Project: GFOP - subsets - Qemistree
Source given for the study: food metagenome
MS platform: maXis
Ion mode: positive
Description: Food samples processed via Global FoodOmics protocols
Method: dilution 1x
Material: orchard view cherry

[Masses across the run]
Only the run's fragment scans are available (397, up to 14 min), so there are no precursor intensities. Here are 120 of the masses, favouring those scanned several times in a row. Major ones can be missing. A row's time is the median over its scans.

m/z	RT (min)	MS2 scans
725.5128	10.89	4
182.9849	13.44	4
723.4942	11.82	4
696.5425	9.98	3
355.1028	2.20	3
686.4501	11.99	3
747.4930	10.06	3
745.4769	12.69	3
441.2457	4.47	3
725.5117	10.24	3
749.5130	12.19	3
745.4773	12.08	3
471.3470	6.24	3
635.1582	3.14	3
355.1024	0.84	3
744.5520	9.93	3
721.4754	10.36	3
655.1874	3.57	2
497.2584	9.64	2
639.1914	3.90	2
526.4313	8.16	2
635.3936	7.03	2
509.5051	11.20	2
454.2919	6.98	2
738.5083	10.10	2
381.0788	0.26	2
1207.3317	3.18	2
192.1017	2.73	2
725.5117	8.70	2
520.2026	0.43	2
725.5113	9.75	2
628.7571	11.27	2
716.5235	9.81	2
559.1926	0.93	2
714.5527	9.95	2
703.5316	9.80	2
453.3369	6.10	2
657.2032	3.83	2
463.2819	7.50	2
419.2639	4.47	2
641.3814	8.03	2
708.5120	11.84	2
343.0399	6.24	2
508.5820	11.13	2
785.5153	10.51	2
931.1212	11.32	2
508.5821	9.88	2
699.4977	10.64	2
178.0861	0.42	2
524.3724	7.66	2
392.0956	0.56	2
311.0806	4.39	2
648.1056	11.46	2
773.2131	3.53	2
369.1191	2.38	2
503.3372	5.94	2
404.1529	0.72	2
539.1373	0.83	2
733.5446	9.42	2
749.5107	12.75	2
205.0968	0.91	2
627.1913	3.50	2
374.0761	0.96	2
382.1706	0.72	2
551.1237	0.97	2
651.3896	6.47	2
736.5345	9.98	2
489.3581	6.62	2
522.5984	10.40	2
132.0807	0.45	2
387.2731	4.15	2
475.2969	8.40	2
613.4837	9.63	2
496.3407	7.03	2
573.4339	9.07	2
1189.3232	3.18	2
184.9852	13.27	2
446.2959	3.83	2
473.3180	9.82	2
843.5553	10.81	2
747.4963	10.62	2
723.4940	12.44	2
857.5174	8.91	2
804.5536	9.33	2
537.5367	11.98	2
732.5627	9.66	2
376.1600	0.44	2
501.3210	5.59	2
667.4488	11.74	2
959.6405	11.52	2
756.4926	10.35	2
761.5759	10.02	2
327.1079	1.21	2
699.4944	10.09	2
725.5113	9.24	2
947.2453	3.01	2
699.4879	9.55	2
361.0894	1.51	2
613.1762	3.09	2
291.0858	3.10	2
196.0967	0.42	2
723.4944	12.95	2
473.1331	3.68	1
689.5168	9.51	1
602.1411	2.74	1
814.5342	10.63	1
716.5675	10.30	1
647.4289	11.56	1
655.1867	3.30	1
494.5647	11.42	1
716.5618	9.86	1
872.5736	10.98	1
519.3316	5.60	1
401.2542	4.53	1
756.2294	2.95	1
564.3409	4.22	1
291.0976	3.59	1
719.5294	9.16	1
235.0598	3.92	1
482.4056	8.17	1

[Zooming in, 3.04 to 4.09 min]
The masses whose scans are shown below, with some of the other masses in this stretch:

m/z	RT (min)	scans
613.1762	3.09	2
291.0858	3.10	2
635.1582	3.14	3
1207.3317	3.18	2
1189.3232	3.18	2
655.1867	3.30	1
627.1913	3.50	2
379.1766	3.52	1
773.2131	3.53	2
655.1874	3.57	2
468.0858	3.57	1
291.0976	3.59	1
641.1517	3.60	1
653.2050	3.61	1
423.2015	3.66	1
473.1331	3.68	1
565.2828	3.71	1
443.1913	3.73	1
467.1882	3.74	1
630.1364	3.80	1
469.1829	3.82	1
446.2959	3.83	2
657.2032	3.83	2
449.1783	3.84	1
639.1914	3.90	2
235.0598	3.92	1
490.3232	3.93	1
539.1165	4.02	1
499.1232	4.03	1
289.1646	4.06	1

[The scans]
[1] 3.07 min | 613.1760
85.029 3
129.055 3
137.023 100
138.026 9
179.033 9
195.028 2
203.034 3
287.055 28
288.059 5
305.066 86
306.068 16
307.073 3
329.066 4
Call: The ion is C27H33O16+. (p = 1.00).
Peaks:
305.066 C15H13O7+
287.055 C15H11O6+
179.033 C9H7O4+
137.023 C7H5O3+

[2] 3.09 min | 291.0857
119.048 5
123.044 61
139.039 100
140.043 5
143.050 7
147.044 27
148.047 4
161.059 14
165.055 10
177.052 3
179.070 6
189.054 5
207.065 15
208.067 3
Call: Putatively epicatechin (C15H14O6, [M+H]+): Oc1cc(O)c2c(c1)OC(c1ccc(O)c(O)c1)C(O)C2 Could also be 3`,4,4`,5,7-Pentahydroxyflavan (Oc1cc(O)c2c(c1)OC(c1ccc(O)c(O)c1)CC2O).
Peaks:
207.065 C11H11O4+ (C4H4O2 lost)
189.054 C11H9O3+ (C4H6O3 lost)
179.070 C10H11O3+ (C5H4O3 lost)
165.055 C9H9O3+ (C6H6O3 lost)
161.059 C10H9O2+ (C5H6O4 lost)
147.044 C9H7O2+ (C6H8O4 lost)
139.039 C7H7O3+ (C8H8O3 lost)
123.044 C7H7O2+ (C8H8O4 lost)
119.048 C8H7O+ (C7H8O5 lost)

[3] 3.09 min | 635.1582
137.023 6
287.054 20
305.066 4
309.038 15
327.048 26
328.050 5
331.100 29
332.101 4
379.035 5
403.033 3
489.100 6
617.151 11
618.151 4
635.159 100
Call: Ion C27H32NaO16+, likely [M+Na]+ of C27H32O16; structure open. (p = 0.92).
Peaks:
635.159 precursor
489.100 C21H22NaO12+ (C6H10O4 lost)
331.100 C12H20NaO9+
305.066 C15H13O7+
287.054 C15H11O6+
137.023 C7H5O3+

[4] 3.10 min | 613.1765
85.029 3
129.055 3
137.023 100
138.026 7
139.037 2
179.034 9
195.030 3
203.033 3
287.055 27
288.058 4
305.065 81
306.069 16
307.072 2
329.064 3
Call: Appears at about the same time as scan 3, and together they fit one molecule, C27H32O16, as [M+Na]+ there and [M+H]+ here. That would make the ion C27H33O16+.
Peaks:
305.065 C15H13O7+
287.055 C15H11O6+
179.034 C9H7O4+
137.023 C7H5O3+

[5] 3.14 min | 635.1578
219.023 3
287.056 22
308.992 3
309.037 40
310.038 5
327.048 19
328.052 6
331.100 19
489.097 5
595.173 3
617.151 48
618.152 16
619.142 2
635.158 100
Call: Ion C27H32NaO16+, likely [M+Na]+ of C27H32O16; structure open. (p = 0.87).
Peaks:
635.158 precursor
489.097 C21H22NaO12+ (C6H10O4 lost)
331.100 C12H20NaO9+
327.048 C15H12NaO7+
287.056 C15H11O6+

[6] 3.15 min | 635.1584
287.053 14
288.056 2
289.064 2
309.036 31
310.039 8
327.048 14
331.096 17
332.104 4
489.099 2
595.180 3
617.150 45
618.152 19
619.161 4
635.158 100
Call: Ion C27H32NaO16+, likely [M+Na]+ of C27H32O16; structure open. (p = 0.87).
Peaks:
635.158 precursor
617.150 C27H30NaO15+ (H2O lost)
489.099 C21H22NaO12+ (C6H10O4 lost)
331.096 C21H15O4+
309.036 C15H10NaO6+
287.053 C13H12NaO6+

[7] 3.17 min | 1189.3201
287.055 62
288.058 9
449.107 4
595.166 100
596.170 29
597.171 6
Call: Tentative composition C54H61O30+. Much of the strong signal is not assigned to this ion.

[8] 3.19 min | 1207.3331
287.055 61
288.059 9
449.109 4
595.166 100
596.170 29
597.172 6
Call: Tentative composition C54H63O31+. Another ion of the same compound would help confirm this. Much of the strong signal is not assigned to this ion.

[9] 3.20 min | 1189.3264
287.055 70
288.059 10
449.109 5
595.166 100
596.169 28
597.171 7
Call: Tentative composition C54H61O30+. Much of the strong signal is not assigned to this ion.

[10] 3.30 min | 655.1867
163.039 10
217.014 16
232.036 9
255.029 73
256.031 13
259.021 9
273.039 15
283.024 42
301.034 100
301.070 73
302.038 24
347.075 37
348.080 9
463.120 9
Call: Tentative composition C29H35O17+. (p = 0.71).
Peaks:
347.075 C17H15O8+
301.070 C16H13O6+
301.034 C15H9O7+
273.039 C14H9O6+
163.039 C9H7O3+

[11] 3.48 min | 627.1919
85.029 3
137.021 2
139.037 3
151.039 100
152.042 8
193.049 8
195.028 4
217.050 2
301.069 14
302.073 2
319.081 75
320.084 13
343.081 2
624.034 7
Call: Ion C28H35O16+, likely [M+H]+ of C28H34O16; structure open. (p = 0.99).
Peaks:
319.081 C16H15O7+
301.069 C16H13O6+
195.028 C9H7O5+
193.049 C10H9O4+
151.039 C8H7O3+

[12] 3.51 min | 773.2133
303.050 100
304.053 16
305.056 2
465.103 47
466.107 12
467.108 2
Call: Tentatively CC1OC(OCC2OC(Oc3cc(O)c4c(=O)c(OC5OC(CO)C(O)C(O)C5O)c(-c5ccc(O)c(O)c5)oc4c3)C(O)C(O)C2O)C(O)C(O)C1O or a related isomer (C33H40O21, [M+H]+). (p = 0.53). Likely class: Flavonoids.
Peaks:
465.103 C21H21O12+
303.050 C15H11O7+

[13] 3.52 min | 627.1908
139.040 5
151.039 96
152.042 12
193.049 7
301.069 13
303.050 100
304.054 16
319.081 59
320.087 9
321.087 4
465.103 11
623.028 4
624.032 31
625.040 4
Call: Tentative composition C28H35O16+. (p = 0.67).
Peaks:
465.103 C21H21O12+ (C7H14O4 lost)
319.081 C16H15O7+
303.050 C15H11O7+
301.069 C16H13O6+
193.049 C10H9O4+
151.039 C8H7O3+

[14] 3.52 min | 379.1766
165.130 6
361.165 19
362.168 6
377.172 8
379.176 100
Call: Tentative composition C21H23N4O3+.

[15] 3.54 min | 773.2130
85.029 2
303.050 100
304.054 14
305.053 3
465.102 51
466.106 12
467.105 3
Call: Tentatively CC1OC(OCC2OC(Oc3cc(O)c4c(=O)c(OC5OC(CO)C(O)C(O)C5O)c(-c5ccc(O)c(O)c5)oc4c3)C(O)C(O)C2O)C(O)C(O)C1O or a related isomer (C33H40O21, [M+H]+). (p = 0.53). Likely class: Flavonoids.
Peaks:
465.102 C21H21O12+
303.050 C15H11O7+

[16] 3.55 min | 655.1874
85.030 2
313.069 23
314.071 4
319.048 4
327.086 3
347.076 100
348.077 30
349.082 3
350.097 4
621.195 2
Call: The ion is C29H35O17+. (p = 1.00). Likely class: Flavonoids.
Peaks:
347.076 C17H15O8+
313.069 C17H13O6+

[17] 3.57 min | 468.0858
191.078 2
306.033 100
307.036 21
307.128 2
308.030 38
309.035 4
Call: Precursor loses C6H10O5 to 306.033. Formula candidates: C22H18N3O7S+ 0.20. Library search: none.

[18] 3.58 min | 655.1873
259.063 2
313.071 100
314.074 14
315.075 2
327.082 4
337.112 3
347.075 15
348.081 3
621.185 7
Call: The ion is C29H35O17+. (p = 0.95).
Peaks:
347.075 C17H15O8+
313.071 C17H13O6+

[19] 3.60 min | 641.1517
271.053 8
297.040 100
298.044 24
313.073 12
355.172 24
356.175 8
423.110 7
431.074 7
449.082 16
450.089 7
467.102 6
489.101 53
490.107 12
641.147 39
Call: Tentative composition C31H29O15+. (p = 0.82).
Peaks:
641.147 precursor
489.101 C23H21O12+ (C8H8O3 lost)
431.074 C24H15O8+
297.040 C16H9O6+

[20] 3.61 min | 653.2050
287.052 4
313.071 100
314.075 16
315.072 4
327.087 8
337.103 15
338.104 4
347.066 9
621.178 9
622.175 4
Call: Formula: undetermined. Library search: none.

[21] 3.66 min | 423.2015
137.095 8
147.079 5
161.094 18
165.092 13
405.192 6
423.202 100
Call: Tentative composition C22H31O8+. (p = 0.86).
Peaks:
423.202 precursor
405.192 C22H29O7+ (H2O lost)
165.092 C10H13O2+
137.095 C9H13O+

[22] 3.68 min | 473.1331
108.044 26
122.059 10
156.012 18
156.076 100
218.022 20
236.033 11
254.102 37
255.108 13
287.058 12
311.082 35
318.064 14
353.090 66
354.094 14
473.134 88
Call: Ion C18H25N4O9S+, likely [M+H]+ of C18H24N4O9S; structure open. (p = 0.98).
Chance of each structure for C18H24N4O9S [M+H]+:
COc1cc(NS(=O)(=O)c2ccc(NC3OC(CO)C(O)C(O)C3O)cc2)nc(OC)n1 (in silico) 18%
none of these 82%
Peaks:
473.134 precursor
318.064 C12H16NO7S+ (C6H9N3O2 lost)
287.058 C12H15O6S+ (C6H10N4O3 lost)
254.102 C12H16NO5+
156.076 C6H10N3O2+
156.012 C6H6NO2S+
122.059 C7H8NO+
108.044 C6H6NO+

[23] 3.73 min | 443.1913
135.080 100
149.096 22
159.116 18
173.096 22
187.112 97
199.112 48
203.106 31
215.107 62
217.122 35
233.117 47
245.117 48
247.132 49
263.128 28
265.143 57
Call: Ion C21H31O10+, likely [M+H]+ of C21H30O10; structure open. (p = 0.96). Likely class: Prenol lipids.
Chance of each structure for C21H30O10 [M+H]+:
CC(C=CC1(O)C(C)=CC(=O)CC1(C)COC1OC(CO)C(O)C(O)C1O)=CC(=O)O 8%
CC(C=CC1(O)C(COC2OC(CO)C(O)C(O)C2O)=CC(=O)CC1(C)C)=CC(=O)O 5%
none of these 87%
Peaks:
265.143 C15H21O4+ (C6H10O6 lost)
263.128 C15H19O4+ (C6H12O6 lost)
247.132 C15H19O3+ (C6H12O7 lost)
245.117 C15H17O3+ (C6H14O7 lost)
233.117 C14H17O3+
217.122 C14H17O2+
215.107 C14H15O2+
203.106 C13H15O2+
199.112 C14H15O+
187.112 C13H15O+
173.096 C12H13O+
159.116 C12H15+
149.096 C10H13O+
135.080 C9H11O+

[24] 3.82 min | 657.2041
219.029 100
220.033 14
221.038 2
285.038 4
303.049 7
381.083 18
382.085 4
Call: Ion C29H37O17+, likely [M+H]+ of C29H36O17; structure open. (p = 0.87).
Peaks:
381.083 C17H17O10+
303.049 C15H11O7+
219.029 C11H7O5+

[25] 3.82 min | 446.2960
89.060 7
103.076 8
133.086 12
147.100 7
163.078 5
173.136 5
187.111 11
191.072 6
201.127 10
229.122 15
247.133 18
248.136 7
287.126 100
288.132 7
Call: Low-mass fragments fit 133.086 C6H13O3+, 103.076 C5H11O2+, 89.060 C4H9O2+. Formula: undetermined. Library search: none.

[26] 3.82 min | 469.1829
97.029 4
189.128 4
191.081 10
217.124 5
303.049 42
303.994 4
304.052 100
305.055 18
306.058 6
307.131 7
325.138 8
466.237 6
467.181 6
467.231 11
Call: Tentative composition C21H29N2O10+. A better scan would help confirm this.

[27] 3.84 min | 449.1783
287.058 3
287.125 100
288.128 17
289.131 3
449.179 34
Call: Ion C21H30NaO9+, likely [M+Na]+ of C21H30O9; structure open. (p = 0.93).
Peaks:
449.179 precursor
287.125 C15H20NaO4+ (C6H10O5 lost)

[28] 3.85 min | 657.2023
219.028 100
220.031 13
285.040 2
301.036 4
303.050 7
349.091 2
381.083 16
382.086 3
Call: Ion C29H37O17+, likely [M+H]+ of C29H36O17; structure open. (p = 0.87).
Peaks:
381.083 C17H17O10+
303.050 C15H11O7+
219.028 C11H7O5+

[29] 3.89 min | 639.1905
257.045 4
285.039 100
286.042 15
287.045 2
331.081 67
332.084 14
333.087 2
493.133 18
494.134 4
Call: Likely Ombuoside, COc1cc(O)c2c(=O)c(OC3OC(COC4OC(C)C(O)C(O)C4O)C(O)C(O)C3O)c(-c3ccc(OC)c(O)c3)oc2c1 or a close isomer (C29H34O16, [M+H]+). (p = 0.78). Likely class: Flavonoids.
Peaks:
493.133 C23H25O12+ (C6H10O4 lost)
331.081 C17H15O7+
285.039 C15H9O6+

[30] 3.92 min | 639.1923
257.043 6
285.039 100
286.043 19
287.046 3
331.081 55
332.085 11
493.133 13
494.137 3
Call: Likely Ombuoside, COc1cc(O)c2c(=O)c(OC3OC(COC4OC(C)C(O)C(O)C4O)C(O)C(O)C3O)c(-c3ccc(OC)c(O)c3)oc2c1 or a close isomer (C29H34O16, [M+H]+). (p = 0.78).
Peaks:
493.133 C23H25O12+ (C6H10O4 lost)
331.081 C17H15O7+
285.039 C15H9O6+
257.043 C14H9O5+

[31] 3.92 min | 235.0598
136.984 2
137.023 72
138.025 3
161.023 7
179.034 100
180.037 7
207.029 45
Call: Ion C12H11O5+, likely [M+H]+ of C12H10O5; structure open. (p = 0.99).
Chance of each structure for C12H10O5 [M+H]+:
2-ethoxy-5,8-dihydroxynaphthalene-1,4-dione, CCOC1=CC(=O)c2c(O)ccc(O)c2C1=O (in silico) 14%
none of these 86%
Peaks:
207.029 C10H7O5+ (C2H4 lost)
179.034 C9H7O4+ (C3H4O lost)
161.023 C9H5O3+ (C3H6O2 lost)
137.023 C7H5O3+ (C5H6O2 lost)

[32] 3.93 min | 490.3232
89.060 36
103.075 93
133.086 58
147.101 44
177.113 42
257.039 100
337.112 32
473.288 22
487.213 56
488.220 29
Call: Tentative composition C21H48NO11+.

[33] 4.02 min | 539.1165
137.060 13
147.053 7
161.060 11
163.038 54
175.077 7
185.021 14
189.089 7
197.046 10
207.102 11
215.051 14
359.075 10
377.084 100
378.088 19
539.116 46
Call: Likely Isochlorogenic acid A, O=C(C=Cc1ccc(O)c(O)c1)OC1CC(O)(C(=O)O)CC(OC(=O)C=Cc2ccc(O)c(O)c2)C1O or a close isomer (C25H24O12, [M+Na]+). (p = 0.90). Likely class: Organooxygen compounds.
Chance of each structure for C25H24O12 [M+Na]+:
Isochlorogenic acid A, O=C(C=Cc1ccc(O)c(O)c1)OC1CC(O)(C(=O)O)CC(OC(=O)C=Cc2ccc(O)c(O)c2)C1O 35%
3,4-di-O-caffeoylquinic acid, O=C(C=Cc1ccc(O)c(O)c1)OC1CC(O)(C(=O)O)CC(O)C1OC(=O)C=Cc1ccc(O)c(O)c1 10%
Cynarin, O=C(C=Cc1ccc(O)c(O)c1)OC1CC(OC(=O)C=Cc2ccc(O)c(O)c2)(C(=O)O)CC(O)C1O 8%
1,4-Dicaffeoylquinic acid, O=C(C=Cc1ccc(O)c(O)c1)OC1C(O)CC(OC(=O)C=Cc2ccc(O)c(O)c2)(C(=O)O)CC1O 4%
none of these 43%
Peaks:
539.116 precursor
377.084 C16H18NaO9+ (C9H6O3 lost)
215.051 C7H12NaO6+
207.102 C12H15O3+
189.089 C10H14NaO2+
185.021 C9H6NaO3+
161.060 C10H9O2+
137.060 C8H9O2+

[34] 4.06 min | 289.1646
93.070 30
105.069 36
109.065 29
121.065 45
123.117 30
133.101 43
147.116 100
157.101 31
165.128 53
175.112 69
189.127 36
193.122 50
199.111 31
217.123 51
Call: Ion C14H25O6+, likely [M+H]+ of C14H24O6; structure open. (p = 0.99).
Chance of each structure for C14H24O6 [M+H]+:
3,10-dihydroxy-4,9-dimethyldodec-6-enedioic acid, CC(CC=CCC(C)C(O)CC(=O)O)C(O)CC(=O)O 48%
none of these 52%
Peaks:
217.123 C14H17O2+
199.111 C14H15O+
193.122 C12H17O2+
189.127 C13H17O+
175.112 C12H15O+
165.128 C11H17O+ (C3H8O5 lost)
157.101 C12H13+
147.116 C11H15+
133.101 C10H13+
123.117 C9H15+ (C5H10O6 lost)
121.065 C8H9O+
109.065 C7H9O+ (C7H16O5 lost)
105.069 C8H9+
93.070 C7H9+ (C7H16O6 lost)

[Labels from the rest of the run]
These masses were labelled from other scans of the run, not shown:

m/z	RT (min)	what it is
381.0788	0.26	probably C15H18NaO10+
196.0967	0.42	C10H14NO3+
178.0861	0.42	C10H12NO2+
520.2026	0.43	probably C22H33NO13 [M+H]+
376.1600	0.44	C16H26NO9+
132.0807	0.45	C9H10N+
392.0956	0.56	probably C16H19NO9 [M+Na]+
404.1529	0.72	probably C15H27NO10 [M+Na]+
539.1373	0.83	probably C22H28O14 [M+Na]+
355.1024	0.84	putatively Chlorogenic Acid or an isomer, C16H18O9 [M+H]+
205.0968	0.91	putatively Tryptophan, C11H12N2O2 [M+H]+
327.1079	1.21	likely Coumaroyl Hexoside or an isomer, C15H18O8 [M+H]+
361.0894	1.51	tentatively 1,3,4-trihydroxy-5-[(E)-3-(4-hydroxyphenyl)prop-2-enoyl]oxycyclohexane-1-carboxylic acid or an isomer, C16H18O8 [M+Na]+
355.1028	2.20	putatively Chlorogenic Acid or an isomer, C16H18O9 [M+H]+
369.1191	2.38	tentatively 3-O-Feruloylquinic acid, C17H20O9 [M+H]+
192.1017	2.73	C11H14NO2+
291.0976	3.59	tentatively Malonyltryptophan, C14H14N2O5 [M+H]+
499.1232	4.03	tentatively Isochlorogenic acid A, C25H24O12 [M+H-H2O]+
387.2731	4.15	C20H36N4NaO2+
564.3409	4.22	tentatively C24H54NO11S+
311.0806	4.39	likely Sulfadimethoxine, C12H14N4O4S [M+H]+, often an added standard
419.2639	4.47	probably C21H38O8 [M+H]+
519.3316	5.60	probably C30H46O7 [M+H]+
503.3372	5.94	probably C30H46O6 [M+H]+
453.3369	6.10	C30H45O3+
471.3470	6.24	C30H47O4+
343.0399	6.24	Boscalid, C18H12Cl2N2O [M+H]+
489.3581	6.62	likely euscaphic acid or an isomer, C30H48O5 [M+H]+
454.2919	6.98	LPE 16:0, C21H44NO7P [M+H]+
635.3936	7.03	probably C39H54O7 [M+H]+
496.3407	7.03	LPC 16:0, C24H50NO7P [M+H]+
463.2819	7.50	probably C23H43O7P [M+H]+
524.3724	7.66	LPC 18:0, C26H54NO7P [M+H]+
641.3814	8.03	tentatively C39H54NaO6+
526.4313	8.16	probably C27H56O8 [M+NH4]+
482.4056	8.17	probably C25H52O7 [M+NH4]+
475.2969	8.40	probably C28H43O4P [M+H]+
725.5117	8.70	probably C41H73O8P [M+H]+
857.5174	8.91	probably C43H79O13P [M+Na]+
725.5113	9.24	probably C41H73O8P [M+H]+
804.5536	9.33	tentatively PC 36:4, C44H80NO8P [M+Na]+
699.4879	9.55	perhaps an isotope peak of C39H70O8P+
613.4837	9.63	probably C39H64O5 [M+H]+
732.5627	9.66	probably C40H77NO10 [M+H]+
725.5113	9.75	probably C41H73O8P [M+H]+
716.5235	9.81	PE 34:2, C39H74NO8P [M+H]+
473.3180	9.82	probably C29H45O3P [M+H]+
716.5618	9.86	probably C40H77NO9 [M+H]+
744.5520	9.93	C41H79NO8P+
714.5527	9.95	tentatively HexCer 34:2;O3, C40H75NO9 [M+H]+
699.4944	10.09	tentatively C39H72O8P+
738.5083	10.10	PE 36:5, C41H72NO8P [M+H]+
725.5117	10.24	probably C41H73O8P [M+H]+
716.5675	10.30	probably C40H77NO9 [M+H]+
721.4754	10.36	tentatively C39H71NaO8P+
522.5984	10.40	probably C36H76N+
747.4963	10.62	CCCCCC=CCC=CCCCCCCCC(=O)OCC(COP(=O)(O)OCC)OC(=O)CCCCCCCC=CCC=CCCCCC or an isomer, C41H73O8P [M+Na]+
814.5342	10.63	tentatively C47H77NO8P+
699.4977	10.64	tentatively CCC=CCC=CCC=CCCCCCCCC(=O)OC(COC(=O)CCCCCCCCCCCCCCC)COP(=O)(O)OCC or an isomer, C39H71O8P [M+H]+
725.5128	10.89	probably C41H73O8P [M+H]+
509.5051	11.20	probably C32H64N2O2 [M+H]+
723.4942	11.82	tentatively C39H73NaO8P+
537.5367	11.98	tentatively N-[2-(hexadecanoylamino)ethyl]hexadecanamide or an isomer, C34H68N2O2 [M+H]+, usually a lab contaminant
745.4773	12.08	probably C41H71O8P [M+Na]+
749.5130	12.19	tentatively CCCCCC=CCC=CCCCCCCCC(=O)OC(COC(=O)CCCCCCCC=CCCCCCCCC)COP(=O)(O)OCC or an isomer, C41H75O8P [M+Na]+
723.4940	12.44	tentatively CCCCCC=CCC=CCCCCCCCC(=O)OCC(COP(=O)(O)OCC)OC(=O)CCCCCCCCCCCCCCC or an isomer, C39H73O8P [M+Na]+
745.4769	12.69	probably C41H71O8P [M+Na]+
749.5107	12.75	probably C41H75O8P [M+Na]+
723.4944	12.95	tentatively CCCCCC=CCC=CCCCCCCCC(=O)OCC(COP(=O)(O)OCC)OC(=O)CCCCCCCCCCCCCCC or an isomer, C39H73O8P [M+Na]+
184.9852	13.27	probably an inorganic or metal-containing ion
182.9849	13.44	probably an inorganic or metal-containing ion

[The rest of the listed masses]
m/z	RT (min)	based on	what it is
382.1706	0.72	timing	probably [M+H]+ of the molecule that gives 404.1529 (C15H27NO10)
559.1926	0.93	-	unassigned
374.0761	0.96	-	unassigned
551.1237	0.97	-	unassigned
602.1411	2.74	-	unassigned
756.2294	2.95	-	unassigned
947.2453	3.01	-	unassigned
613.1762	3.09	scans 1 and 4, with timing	probably [M+H]+ of the molecule that gives 635.1582 (C27H32O16)
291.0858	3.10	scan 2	putatively epicatechin or an isomer, C15H14O6 [M+H]+
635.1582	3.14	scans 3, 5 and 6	probably C27H32O16 [M+Na]+
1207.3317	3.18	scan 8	tentatively C54H63O31+ (the spectrum may be mixed)
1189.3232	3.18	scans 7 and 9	tentatively C54H61O30+ (the spectrum may be mixed)
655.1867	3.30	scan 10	tentatively C29H35O17+
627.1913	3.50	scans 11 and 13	probably C28H34O16 [M+H]+
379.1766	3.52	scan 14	tentatively C21H23N4O3+
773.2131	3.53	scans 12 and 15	tentatively CC1OC(OCC2OC(Oc3cc(O)c4c(=O)c(OC5OC(CO)C(O)C(O)C5O)c(-c5ccc(O)c(O)c5)oc4c3)C(O)C(O)C2O)C(O)C(O)C1O or an isomer, C33H40O21 [M+H]+
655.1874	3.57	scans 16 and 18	C29H35O17+
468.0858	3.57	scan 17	unassigned
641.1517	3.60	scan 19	tentatively C31H29O15+
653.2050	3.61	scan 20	unassigned
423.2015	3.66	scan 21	tentatively C22H31O8+
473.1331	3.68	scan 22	probably C18H24N4O9S [M+H]+
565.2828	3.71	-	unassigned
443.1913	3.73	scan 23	probably C21H30O10 [M+H]+
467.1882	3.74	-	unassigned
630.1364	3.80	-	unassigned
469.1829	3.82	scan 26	tentatively C21H29N2O10+
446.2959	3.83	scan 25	unassigned
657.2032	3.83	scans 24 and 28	probably C29H36O17 [M+H]+
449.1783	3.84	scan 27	probably C21H30O9 [M+Na]+
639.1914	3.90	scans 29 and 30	likely Ombuoside or an isomer, C29H34O16 [M+H]+
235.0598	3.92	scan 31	probably C12H10O5 [M+H]+
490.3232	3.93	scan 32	tentatively C21H48NO11+
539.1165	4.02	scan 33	likely Isochlorogenic acid A or an isomer, C25H24O12 [M+Na]+
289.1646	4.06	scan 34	probably C14H24O6 [M+H]+
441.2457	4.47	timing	probably [M+Na]+ of the molecule that gives 419.2639 (C21H38O8)
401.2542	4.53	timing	probably [M+H-H2O]+ of the molecule that gives 419.2639 (C21H38O8)
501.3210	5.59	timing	probably [M+H-H2O]+ of the molecule that gives 519.3316 (C30H46O7)
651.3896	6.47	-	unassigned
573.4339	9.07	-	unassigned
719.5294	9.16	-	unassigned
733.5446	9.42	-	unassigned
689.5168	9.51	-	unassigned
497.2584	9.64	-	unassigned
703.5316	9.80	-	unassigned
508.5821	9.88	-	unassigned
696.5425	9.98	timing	probably [M+H-H2O]+ of the molecule that gives 714.5527 (tentatively HexCer 34:2;O3)
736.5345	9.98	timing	probably [M+Na]+ of the molecule that gives 714.5527 (tentatively HexCer 34:2;O3)
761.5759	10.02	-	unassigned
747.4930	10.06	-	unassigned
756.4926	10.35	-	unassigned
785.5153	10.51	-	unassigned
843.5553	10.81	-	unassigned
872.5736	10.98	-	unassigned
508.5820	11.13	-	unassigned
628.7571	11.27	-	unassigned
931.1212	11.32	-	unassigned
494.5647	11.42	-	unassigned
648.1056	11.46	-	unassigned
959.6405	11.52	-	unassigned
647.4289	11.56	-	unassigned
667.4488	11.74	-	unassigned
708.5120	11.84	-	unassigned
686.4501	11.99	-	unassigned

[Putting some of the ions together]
- At 0.72 min, 2 masses probably come from one molecule, C15H27NO10: 404.1529 [M+Na]+ and 382.1706 [M+H]+.
- At 3.14 min, 2 masses probably come from one molecule, C27H32O16: 635.1582 [M+Na]+ and 613.1762 [M+H]+.
- At 4.47 min, 3 masses probably come from one molecule, C21H38O8: 419.2639 [M+H]+, 441.2457 [M+Na]+ and 401.2542 [M+H-H2O]+.
- At 5.60 min, 2 masses probably come from one molecule, C30H46O7: 519.3316 [M+H]+ and 501.3210 [M+H-H2O]+.
- At 9.95 min, 3 masses probably come from one molecule, tentatively HexCer 34:2;O3 (C40H75NO9): 714.5527 [M+H]+, 736.5345 [M+Na]+ and 696.5425 [M+H-H2O]+.